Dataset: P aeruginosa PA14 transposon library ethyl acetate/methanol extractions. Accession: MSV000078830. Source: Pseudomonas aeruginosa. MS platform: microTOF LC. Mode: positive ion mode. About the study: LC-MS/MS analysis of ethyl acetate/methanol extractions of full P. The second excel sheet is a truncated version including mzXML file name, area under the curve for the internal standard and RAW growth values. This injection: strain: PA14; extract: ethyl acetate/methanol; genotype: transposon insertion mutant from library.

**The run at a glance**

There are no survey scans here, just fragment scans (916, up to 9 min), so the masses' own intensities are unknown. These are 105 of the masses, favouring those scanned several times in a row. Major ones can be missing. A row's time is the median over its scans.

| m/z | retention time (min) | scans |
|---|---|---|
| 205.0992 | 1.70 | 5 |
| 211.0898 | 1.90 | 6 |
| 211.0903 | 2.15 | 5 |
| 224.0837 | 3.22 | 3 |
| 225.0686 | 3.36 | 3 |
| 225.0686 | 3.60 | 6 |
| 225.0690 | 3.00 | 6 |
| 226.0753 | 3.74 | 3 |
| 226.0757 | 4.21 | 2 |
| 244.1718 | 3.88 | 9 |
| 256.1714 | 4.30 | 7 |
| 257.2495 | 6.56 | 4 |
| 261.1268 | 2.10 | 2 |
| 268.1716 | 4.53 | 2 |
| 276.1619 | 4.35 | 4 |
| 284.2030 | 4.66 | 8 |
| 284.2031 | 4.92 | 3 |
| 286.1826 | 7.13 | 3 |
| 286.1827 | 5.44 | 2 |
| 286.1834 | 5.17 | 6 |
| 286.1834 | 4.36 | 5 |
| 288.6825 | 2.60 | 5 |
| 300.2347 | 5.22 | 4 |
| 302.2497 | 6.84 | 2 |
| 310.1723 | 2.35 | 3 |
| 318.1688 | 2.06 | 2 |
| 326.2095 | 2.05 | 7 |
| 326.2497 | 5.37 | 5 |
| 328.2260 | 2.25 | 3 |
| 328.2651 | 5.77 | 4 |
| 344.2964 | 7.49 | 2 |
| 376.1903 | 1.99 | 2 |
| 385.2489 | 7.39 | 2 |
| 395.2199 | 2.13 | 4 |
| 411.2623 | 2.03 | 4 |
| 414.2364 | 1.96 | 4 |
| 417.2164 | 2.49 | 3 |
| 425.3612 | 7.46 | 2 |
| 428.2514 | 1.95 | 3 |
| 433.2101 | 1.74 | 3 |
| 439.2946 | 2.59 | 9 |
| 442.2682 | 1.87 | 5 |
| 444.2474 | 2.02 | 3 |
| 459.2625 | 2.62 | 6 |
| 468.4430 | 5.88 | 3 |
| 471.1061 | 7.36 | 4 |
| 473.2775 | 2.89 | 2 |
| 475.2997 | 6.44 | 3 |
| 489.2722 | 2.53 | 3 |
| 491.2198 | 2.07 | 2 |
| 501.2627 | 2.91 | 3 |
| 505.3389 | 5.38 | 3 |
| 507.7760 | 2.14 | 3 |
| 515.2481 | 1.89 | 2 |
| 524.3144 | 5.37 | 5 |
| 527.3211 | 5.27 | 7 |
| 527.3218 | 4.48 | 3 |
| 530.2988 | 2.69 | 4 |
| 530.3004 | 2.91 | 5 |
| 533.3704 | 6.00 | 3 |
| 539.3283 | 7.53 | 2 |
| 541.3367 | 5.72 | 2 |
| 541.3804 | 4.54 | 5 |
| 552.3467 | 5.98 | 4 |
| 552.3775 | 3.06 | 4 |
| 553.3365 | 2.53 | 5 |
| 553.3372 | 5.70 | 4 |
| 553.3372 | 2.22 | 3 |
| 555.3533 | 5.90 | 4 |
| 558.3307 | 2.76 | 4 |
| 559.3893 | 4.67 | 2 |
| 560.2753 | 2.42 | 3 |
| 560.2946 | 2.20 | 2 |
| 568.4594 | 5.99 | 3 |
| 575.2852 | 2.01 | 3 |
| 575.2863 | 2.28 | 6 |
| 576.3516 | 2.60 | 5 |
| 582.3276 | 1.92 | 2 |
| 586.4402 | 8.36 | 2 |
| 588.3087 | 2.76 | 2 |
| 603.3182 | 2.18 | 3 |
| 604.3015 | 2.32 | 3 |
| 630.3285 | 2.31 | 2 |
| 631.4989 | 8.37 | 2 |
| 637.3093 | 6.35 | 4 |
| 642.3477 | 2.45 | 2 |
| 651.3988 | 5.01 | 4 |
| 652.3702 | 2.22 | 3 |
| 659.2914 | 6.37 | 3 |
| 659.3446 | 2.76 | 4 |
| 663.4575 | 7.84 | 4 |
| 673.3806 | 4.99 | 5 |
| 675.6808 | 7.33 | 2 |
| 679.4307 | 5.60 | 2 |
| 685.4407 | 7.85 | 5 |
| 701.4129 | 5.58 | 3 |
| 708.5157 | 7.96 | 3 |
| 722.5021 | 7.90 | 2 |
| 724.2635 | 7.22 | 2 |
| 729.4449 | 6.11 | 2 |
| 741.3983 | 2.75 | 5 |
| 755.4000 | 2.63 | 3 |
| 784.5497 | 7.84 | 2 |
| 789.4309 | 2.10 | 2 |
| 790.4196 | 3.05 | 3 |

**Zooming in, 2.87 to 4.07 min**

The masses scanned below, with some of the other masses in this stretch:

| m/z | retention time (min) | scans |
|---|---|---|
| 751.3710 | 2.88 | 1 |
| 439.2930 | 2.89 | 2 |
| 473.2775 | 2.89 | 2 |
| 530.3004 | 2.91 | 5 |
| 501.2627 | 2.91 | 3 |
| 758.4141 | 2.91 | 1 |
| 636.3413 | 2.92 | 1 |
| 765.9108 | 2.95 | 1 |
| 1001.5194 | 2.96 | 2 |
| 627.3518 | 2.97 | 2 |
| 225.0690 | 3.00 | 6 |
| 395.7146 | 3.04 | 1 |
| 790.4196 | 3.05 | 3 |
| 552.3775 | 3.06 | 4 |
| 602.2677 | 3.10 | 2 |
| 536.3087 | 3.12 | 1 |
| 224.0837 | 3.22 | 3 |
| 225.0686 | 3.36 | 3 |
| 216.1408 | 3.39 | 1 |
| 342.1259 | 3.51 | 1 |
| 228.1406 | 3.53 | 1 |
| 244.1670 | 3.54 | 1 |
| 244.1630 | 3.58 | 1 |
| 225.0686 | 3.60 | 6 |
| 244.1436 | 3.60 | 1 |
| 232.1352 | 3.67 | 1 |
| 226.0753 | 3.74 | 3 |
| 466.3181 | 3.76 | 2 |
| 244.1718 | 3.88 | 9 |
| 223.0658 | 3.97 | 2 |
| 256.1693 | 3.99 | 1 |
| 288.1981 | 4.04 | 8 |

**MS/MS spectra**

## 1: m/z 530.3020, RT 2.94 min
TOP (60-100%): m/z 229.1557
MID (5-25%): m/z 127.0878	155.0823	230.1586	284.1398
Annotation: Likely formula C27H39N5O6 ([M+H]+, ion C27H40N5O6+).
Annotated peaks: 284.1398 C16H18N3O2+ | 229.1557 C11H21N2O3+ | 155.0823 C7H11N2O2+ | 127.0878 C6H11N2O+
Structure candidates for C27H39N5O6 [M+H]+, most likely first: 0.49 CCC(C)C(NC(=O)C1CCCN1C(=O)C(Cc1ccccc1)NC(=O)C1CCCN1C(=O)CN)C(=O)O | 0.21 CC(C)CC(NC(=O)C1CCCN1C(=O)C(Cc1ccccc1)NC(=O)C1CCCN1C(=O)CN)C(=O)O | 0.30 other

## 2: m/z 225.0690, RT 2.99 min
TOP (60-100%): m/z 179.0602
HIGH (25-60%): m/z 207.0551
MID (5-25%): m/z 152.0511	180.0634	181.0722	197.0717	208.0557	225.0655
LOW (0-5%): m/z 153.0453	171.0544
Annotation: C13H8N2O2, seen as [M+H]+; assigned to phenazine-1-carboxylic acid, O=C(O)c1cccc2nc3ccccc3nc12.
Annotated peaks: 225.0655 C13H9N2O2+ (precursor) | 207.0551 C13H7N2O+ (H2O lost) | 197.0717 C12H9N2O+ (CO lost) | 179.0602 C12H7N2+ (CH2O2 lost) | 171.0544 C10H7N2O+ (C3H2O lost) | 152.0511 C11H6N+ (C2H3NO2 lost)
Structure candidates for C13H8N2O2 [M+H]+, most likely first: 0.94 phenazine-1-carboxylic acid, O=C(O)c1cccc2nc3ccccc3nc12 | 0.06 other

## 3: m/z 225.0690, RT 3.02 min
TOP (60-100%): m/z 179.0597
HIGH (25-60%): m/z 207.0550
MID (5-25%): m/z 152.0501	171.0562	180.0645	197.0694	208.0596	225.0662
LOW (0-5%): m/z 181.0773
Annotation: C13H8N2O2, seen as [M+H]+; assigned to phenazine-1-carboxylic acid, O=C(O)c1cccc2nc3ccccc3nc12. Class: Diazanaphthalenes.
Annotated peaks: 225.0662 C13H9N2O2+ (precursor) | 207.0550 C13H7N2O+ (H2O lost) | 197.0694 C12H9N2O+ (CO lost) | 181.0773 C12H9N2+ (CO2 lost) | 179.0597 C12H7N2+ (CH2O2 lost) | 171.0562 C10H7N2O+ (C3H2O lost) | 152.0501 C11H6N+ (C2H3NO2 lost)
Structure candidates for C13H8N2O2 [M+H]+, most likely first: 0.98 phenazine-1-carboxylic acid, O=C(O)c1cccc2nc3ccccc3nc12 | 0.02 other

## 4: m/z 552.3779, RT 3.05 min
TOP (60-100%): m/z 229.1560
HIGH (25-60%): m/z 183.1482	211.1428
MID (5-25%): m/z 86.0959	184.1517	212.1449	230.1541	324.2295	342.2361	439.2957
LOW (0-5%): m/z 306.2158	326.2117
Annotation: Likely formula C28H49N5O6 ([M+H]+, ion C28H50N5O6+).
Annotated peaks: 324.2295 C17H30N3O3+ | 230.1541 C15H20NO+ | 211.1428 C11H19N2O2+ | 183.1482 C10H19N2O+ | 86.0959 C5H12N+
Structure candidates for C28H49N5O6 [M+H]+, most likely first: 0.33 CC(C)CC(N)C(=O)N1CCCC1C(=O)NC(CC(C)C)C(=O)N1CCCC1C(=O)NC(CC(C)C)C(=O)O | 0.10 CCC(C)C(N)C(=O)N1CCCC1C(=O)NC(C(=O)N1CCCC1C(=O)NC(C(=O)O)C(C)CC)C(C)CC (in silico) | 0.57 other

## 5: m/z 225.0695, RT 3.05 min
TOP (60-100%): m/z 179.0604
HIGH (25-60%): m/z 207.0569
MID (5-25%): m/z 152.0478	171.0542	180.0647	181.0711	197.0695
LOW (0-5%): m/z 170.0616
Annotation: C13H8N2O2, seen as [M+H]+; assigned to phenazine-1-carboxylic acid, O=C(O)c1cccc2nc3ccccc3nc12. Class: Diazanaphthalenes.
Annotated peaks: 207.0569 C13H7N2O+ (H2O lost) | 197.0695 C12H9N2O+ (CO lost) | 179.0604 C12H7N2+ (CH2O2 lost) | 171.0542 C10H7N2O+ (C3H2O lost) | 170.0616 C11H8NO+ (C2HNO lost) | 152.0478 C11H6N+ (C2H3NO2 lost)
Structure candidates for C13H8N2O2 [M+H]+, most likely first: 0.94 phenazine-1-carboxylic acid, O=C(O)c1cccc2nc3ccccc3nc12 | 0.06 other

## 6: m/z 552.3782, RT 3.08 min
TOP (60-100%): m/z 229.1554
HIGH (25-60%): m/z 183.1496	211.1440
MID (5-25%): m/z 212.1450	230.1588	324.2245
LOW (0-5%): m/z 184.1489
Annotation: Likely formula C28H49N5O6 ([M+H]+, ion C28H50N5O6+).
Annotated peaks: 229.1554 C11H21N2O3+ | 211.1440 C11H19N2O2+ | 183.1496 C10H19N2O+
Structure candidates for C28H49N5O6 [M+H]+, most likely first: 0.33 CC(C)CC(N)C(=O)N1CCCC1C(=O)NC(CC(C)C)C(=O)N1CCCC1C(=O)NC(CC(C)C)C(=O)O | 0.10 CCC(C)C(N)C(=O)N1CCCC1C(=O)NC(C(=O)N1CCCC1C(=O)NC(C(=O)O)C(C)CC)C(C)CC (in silico) | 0.57 other

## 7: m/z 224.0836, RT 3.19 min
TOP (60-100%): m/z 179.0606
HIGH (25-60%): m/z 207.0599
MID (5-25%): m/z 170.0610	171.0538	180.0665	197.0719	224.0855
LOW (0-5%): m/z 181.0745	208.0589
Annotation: C13H9N3O, seen as [M+H]+; assigned to phenazine-1-carboxamide, NC(=O)c1cccc2nc3ccccc3nc12.
Annotated peaks: 197.0719 C12H9N2O+ (HCN lost) | 181.0745 C12H9N2+ (HNCO lost) | 179.0606 C12H7N2+ (CH3NO lost) | 171.0538 C10H7N2O+ (C3H3N lost) | 170.0610 C11H8NO+ (C2H2N2 lost)
Structure candidates for C13H9N3O [M+H]+, most likely first: 0.96 phenazine-1-carboxamide, NC(=O)c1cccc2nc3ccccc3nc12 | 0.04 other

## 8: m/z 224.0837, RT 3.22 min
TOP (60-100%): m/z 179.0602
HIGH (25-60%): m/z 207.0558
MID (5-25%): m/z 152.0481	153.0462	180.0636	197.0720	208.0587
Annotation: C13H9N3O, seen as [M+H]+; assigned to phenazine-1-carboxamide, NC(=O)c1cccc2nc3ccccc3nc12.
Annotated peaks: 207.0558 C13H7N2O+ (NH3 lost) | 197.0720 C12H9N2O+ (HCN lost) | 179.0602 C12H7N2+ (CH3NO lost) | 152.0481 C11H6N+ (C2H4N2O lost)
Structure candidates for C13H9N3O [M+H]+, most likely first: 0.95 phenazine-1-carboxamide, NC(=O)c1cccc2nc3ccccc3nc12 | 0.05 other

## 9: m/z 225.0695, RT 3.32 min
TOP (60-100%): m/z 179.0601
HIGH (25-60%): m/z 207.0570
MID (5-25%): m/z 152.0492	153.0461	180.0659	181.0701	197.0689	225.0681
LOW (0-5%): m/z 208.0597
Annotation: C13H8N2O2, seen as [M+H]+; assigned to phenazine-1-carboxylic acid, O=C(O)c1cccc2nc3ccccc3nc12. Class: Diazanaphthalenes.
Annotated peaks: 225.0681 C13H9N2O2+ (precursor) | 207.0570 C13H7N2O+ (H2O lost) | 197.0689 C12H9N2O+ (CO lost) | 179.0601 C12H7N2+ (CH2O2 lost) | 152.0492 C11H6N+ (C2H3NO2 lost)
Structure candidates for C13H8N2O2 [M+H]+, most likely first: 0.99 phenazine-1-carboxylic acid, O=C(O)c1cccc2nc3ccccc3nc12 | 0.01 other

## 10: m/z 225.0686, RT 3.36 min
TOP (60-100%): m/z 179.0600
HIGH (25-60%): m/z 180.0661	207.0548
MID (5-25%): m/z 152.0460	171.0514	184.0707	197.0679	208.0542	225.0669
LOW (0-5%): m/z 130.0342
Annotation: C13H8N2O2, seen as [M+H]+; assigned to phenazine-1-carboxylic acid, O=C(O)c1cccc2nc3ccccc3nc12. Class: Diazanaphthalenes.
Annotated peaks: 225.0669 C13H9N2O2+ (precursor) | 207.0548 C13H7N2O+ (H2O lost) | 179.0600 C12H7N2+ (CH2O2 lost)
Structure candidates for C13H8N2O2 [M+H]+, most likely first: 0.97 phenazine-1-carboxylic acid, O=C(O)c1cccc2nc3ccccc3nc12 | 0.03 other

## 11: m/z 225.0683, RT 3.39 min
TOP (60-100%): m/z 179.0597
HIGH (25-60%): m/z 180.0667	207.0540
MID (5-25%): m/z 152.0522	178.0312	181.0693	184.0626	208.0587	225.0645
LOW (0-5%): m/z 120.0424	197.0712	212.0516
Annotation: C13H8N2O2, seen as [M+H]+; assigned to phenazine-1-carboxylic acid, O=C(O)c1cccc2nc3ccccc3nc12.
Annotated peaks: 225.0645 C13H9N2O2+ (precursor) | 207.0540 C13H7N2O+ (H2O lost) | 197.0712 C12H9N2O+ (CO lost) | 179.0597 C12H7N2+ (CH2O2 lost)
Structure candidates for C13H8N2O2 [M+H]+, most likely first: 0.93 phenazine-1-carboxylic acid, O=C(O)c1cccc2nc3ccccc3nc12 | 0.07 other

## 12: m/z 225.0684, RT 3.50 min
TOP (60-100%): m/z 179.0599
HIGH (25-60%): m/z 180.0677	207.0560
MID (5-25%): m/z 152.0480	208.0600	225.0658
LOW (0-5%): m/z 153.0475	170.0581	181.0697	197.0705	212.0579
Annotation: C13H8N2O2, seen as [M+H]+; assigned to phenazine-1-carboxylic acid, O=C(O)c1cccc2nc3ccccc3nc12.
Annotated peaks: 225.0658 C13H9N2O2+ (precursor) | 207.0560 C13H7N2O+ (H2O lost) | 197.0705 C12H9N2O+ (CO lost) | 179.0599 C12H7N2+ (CH2O2 lost) | 170.0581 C11H8NO+ (C2HNO lost) | 152.0480 C11H6N+ (C2H3NO2 lost)
Structure candidates for C13H8N2O2 [M+H]+, most likely first: 0.95 phenazine-1-carboxylic acid, O=C(O)c1cccc2nc3ccccc3nc12 | 0.05 other

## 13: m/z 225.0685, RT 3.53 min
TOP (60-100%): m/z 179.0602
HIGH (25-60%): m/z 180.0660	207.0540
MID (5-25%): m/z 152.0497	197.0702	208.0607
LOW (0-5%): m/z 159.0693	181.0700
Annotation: C13H8N2O2, seen as [M+H]+; assigned to phenazine-1-carboxylic acid, O=C(O)c1cccc2nc3ccccc3nc12.
Annotated peaks: 207.0540 C13H7N2O+ (H2O lost) | 197.0702 C12H9N2O+ (CO lost) | 179.0602 C12H7N2+ (CH2O2 lost) | 152.0497 C11H6N+ (C2H3NO2 lost)
Structure candidates for C13H8N2O2 [M+H]+, most likely first: 0.99 phenazine-1-carboxylic acid, O=C(O)c1cccc2nc3ccccc3nc12 | 0.01 other

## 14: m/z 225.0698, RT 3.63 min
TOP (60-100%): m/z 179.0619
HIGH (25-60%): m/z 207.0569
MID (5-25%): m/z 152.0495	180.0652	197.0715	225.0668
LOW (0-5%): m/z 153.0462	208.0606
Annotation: C13H8N2O2, seen as [M+H]+; assigned to phenazine-1-carboxylic acid, O=C(O)c1cccc2nc3ccccc3nc12. Class: Diazanaphthalenes.
Annotated peaks: 225.0668 C13H9N2O2+ (precursor) | 207.0569 C13H7N2O+ (H2O lost) | 197.0715 C12H9N2O+ (CO lost) | 179.0619 C12H7N2+ (CH2O2 lost) | 152.0495 C11H6N+ (C2H3NO2 lost)
Structure candidates for C13H8N2O2 [M+H]+, most likely first: 0.96 phenazine-1-carboxylic acid, O=C(O)c1cccc2nc3ccccc3nc12 | 0.04 other

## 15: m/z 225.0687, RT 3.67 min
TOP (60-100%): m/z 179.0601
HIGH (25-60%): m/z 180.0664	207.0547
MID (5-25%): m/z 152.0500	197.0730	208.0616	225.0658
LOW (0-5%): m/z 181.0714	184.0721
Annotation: C13H8N2O2, seen as [M+H]+; assigned to phenazine-1-carboxylic acid, O=C(O)c1cccc2nc3ccccc3nc12.
Annotated peaks: 225.0658 C13H9N2O2+ (precursor) | 207.0547 C13H7N2O+ (H2O lost) | 197.0730 C12H9N2O+ (CO lost) | 179.0601 C12H7N2+ (CH2O2 lost) | 152.0500 C11H6N+ (C2H3NO2 lost)
Structure candidates for C13H8N2O2 [M+H]+, most likely first: 0.94 phenazine-1-carboxylic acid, O=C(O)c1cccc2nc3ccccc3nc12 | 0.06 other

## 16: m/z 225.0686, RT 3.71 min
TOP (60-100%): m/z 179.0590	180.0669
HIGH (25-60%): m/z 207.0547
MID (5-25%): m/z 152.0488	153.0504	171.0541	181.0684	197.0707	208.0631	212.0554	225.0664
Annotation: C13H8N2O2, seen as [M+H]+; assigned to phenazine-1-carboxylic acid, O=C(O)c1cccc2nc3ccccc3nc12.
Annotated peaks: 225.0664 C13H9N2O2+ (precursor) | 207.0547 C13H7N2O+ (H2O lost) | 197.0707 C12H9N2O+ (CO lost) | 179.0590 C12H7N2+ (CH2O2 lost) | 171.0541 C10H7N2O+ (C3H2O lost) | 152.0488 C11H6N+ (C2H3NO2 lost)
Structure candidates for C13H8N2O2 [M+H]+, most likely first: 0.96 phenazine-1-carboxylic acid, O=C(O)c1cccc2nc3ccccc3nc12 | 0.04 other

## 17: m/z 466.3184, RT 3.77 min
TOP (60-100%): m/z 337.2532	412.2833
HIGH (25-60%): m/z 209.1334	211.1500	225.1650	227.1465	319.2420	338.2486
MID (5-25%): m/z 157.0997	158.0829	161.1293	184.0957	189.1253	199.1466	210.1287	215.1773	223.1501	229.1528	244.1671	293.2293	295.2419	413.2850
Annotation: glycocholic acid, CC(CCC(=O)NCC(=O)O)C1CCC2C3C(O)CC4CC(O)CCC4(C)C3CC(O)C12C or a close isomer (C26H43NO6, [M+H]+).
Annotated peaks: 412.2833 C26H38NO3+ (3 H2O lost) | 338.2486 C23H32NO+ | 337.2532 C24H33O+ | 319.2420 C24H31+ | 293.2293 C15H33O5+ | 225.1650 C17H21+ | 223.1501 C17H19+ | 215.1773 C16H23+ | 211.1500 C16H19+ | 210.1287 C15H16N+ | 209.1334 C16H17+ | 199.1466 C15H19+ | 189.1253 C13H17O+ | 184.0957 C9H14NO3+ | 158.0829 C7H12NO3+ | 157.0997 C12H13+
Structure candidates for C26H43NO6 [M+H]+, most likely first: 0.48 glycocholic acid, CC(CCC(=O)NCC(=O)O)C1CCC2C3C(O)CC4CC(O)CCC4(C)C3CC(O)C12C | 0.10 CC(CCC(=O)NCC(=O)O)C1CCC2C3(O)CCC4CC(O)CCC4(C)C3CC(O)C12C | 0.42 other

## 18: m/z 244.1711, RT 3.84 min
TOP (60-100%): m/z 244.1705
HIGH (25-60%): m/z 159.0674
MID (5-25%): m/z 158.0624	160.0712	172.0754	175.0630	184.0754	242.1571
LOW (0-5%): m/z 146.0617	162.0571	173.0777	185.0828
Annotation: C16H21NO, seen as [M+H]+; assigned to HHQ, CCCCCCCc1cc(=O)c2ccccc2[nH]1. Class: Quinolines and derivatives.
Annotated peaks: 244.1705 C16H22NO+ (precursor) | 172.0754 C11H10NO+ (C5H12 lost) | 146.0617 C9H8NO+ (C7H14 lost)
Structure candidates for C16H21NO [M+H]+, most likely first: 0.94 HHQ, CCCCCCCc1cc(=O)c2ccccc2[nH]1 | 0.06 other

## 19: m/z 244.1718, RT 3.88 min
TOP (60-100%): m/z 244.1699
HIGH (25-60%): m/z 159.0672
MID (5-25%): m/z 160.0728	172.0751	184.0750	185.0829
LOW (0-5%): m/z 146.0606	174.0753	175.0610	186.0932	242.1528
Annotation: C16H21NO, seen as [M+H]+; assigned to HHQ, CCCCCCCc1cc(=O)c2ccccc2[nH]1. Class: Quinolines and derivatives.
Annotated peaks: 244.1699 C16H22NO+ (precursor) | 186.0932 C12H12NO+ (C4H10 lost) | 172.0751 C11H10NO+ (C5H12 lost) | 146.0606 C9H8NO+ (C7H14 lost)
Structure candidates for C16H21NO [M+H]+, most likely first: 0.96 HHQ, CCCCCCCc1cc(=O)c2ccccc2[nH]1 | 0.04 other

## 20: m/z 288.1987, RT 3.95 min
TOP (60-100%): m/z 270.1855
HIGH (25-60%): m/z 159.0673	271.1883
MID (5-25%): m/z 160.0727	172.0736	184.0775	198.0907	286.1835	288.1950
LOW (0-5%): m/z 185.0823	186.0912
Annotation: Composition C18H26NO2+; not identified further.
Annotated peaks: 288.1950 C18H26NO2+ (precursor) | 270.1855 C18H24NO+ (H2O lost) | 186.0912 C12H12NO+

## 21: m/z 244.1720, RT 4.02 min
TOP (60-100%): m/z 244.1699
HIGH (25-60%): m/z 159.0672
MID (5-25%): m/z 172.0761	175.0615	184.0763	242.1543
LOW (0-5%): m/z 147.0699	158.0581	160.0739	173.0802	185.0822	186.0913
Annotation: C16H21NO, seen as [M+H]+; assigned to HHQ, CCCCCCCc1cc(=O)c2ccccc2[nH]1.
Annotated peaks: 244.1699 C16H22NO+ (precursor) | 186.0913 C12H12NO+ (C4H10 lost) | 172.0761 C11H10NO+ (C5H12 lost) | 160.0739 C10H10NO+ (C6H12 lost) | 158.0581 C10H8NO+ (C6H14 lost)
Structure candidates for C16H21NO [M+H]+, most likely first: 0.94 HHQ, CCCCCCCc1cc(=O)c2ccccc2[nH]1 | 0.06 other

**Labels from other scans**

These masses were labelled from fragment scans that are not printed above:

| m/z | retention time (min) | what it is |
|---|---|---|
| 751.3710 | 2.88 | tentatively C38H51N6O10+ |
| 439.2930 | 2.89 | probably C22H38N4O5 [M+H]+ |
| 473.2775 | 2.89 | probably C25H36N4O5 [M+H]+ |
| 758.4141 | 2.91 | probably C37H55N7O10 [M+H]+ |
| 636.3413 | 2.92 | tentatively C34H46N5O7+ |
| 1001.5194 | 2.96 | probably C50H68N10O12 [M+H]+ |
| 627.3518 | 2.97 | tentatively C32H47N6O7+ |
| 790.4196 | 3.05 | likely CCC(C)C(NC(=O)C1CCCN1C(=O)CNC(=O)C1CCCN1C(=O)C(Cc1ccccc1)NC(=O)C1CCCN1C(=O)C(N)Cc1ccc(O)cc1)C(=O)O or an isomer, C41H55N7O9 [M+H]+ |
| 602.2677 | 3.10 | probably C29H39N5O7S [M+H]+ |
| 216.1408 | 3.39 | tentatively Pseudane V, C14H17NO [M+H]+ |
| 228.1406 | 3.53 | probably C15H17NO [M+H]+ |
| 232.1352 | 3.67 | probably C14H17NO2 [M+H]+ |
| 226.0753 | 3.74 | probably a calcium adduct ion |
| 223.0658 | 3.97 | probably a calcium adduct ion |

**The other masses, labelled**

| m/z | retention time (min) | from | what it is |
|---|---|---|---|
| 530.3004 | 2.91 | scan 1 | probably C27H39N5O6 [M+H]+ |
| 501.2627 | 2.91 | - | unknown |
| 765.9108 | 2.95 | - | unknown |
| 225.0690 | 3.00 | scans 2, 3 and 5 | phenazine-1-carboxylic acid, C13H8N2O2 [M+H]+ |
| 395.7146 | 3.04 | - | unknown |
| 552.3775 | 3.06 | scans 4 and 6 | probably C28H49N5O6 [M+H]+ |
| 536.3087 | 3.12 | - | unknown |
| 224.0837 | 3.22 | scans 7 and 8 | phenazine-1-carboxamide, C13H9N3O [M+H]+ |
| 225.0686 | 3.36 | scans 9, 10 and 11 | phenazine-1-carboxylic acid, C13H8N2O2 [M+H]+ |
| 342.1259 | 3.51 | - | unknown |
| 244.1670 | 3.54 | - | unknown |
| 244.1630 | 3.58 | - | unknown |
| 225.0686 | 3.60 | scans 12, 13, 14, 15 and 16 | phenazine-1-carboxylic acid, C13H8N2O2 [M+H]+ |
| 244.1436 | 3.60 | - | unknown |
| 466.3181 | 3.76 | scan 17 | glycocholic acid or an isomer, C26H43NO6 [M+H]+ |
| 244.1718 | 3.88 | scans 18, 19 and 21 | HHQ, C16H21NO [M+H]+ |
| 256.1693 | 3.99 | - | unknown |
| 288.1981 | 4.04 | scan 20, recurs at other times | C18H26NO2+ (perhaps background, or a peak's tail) |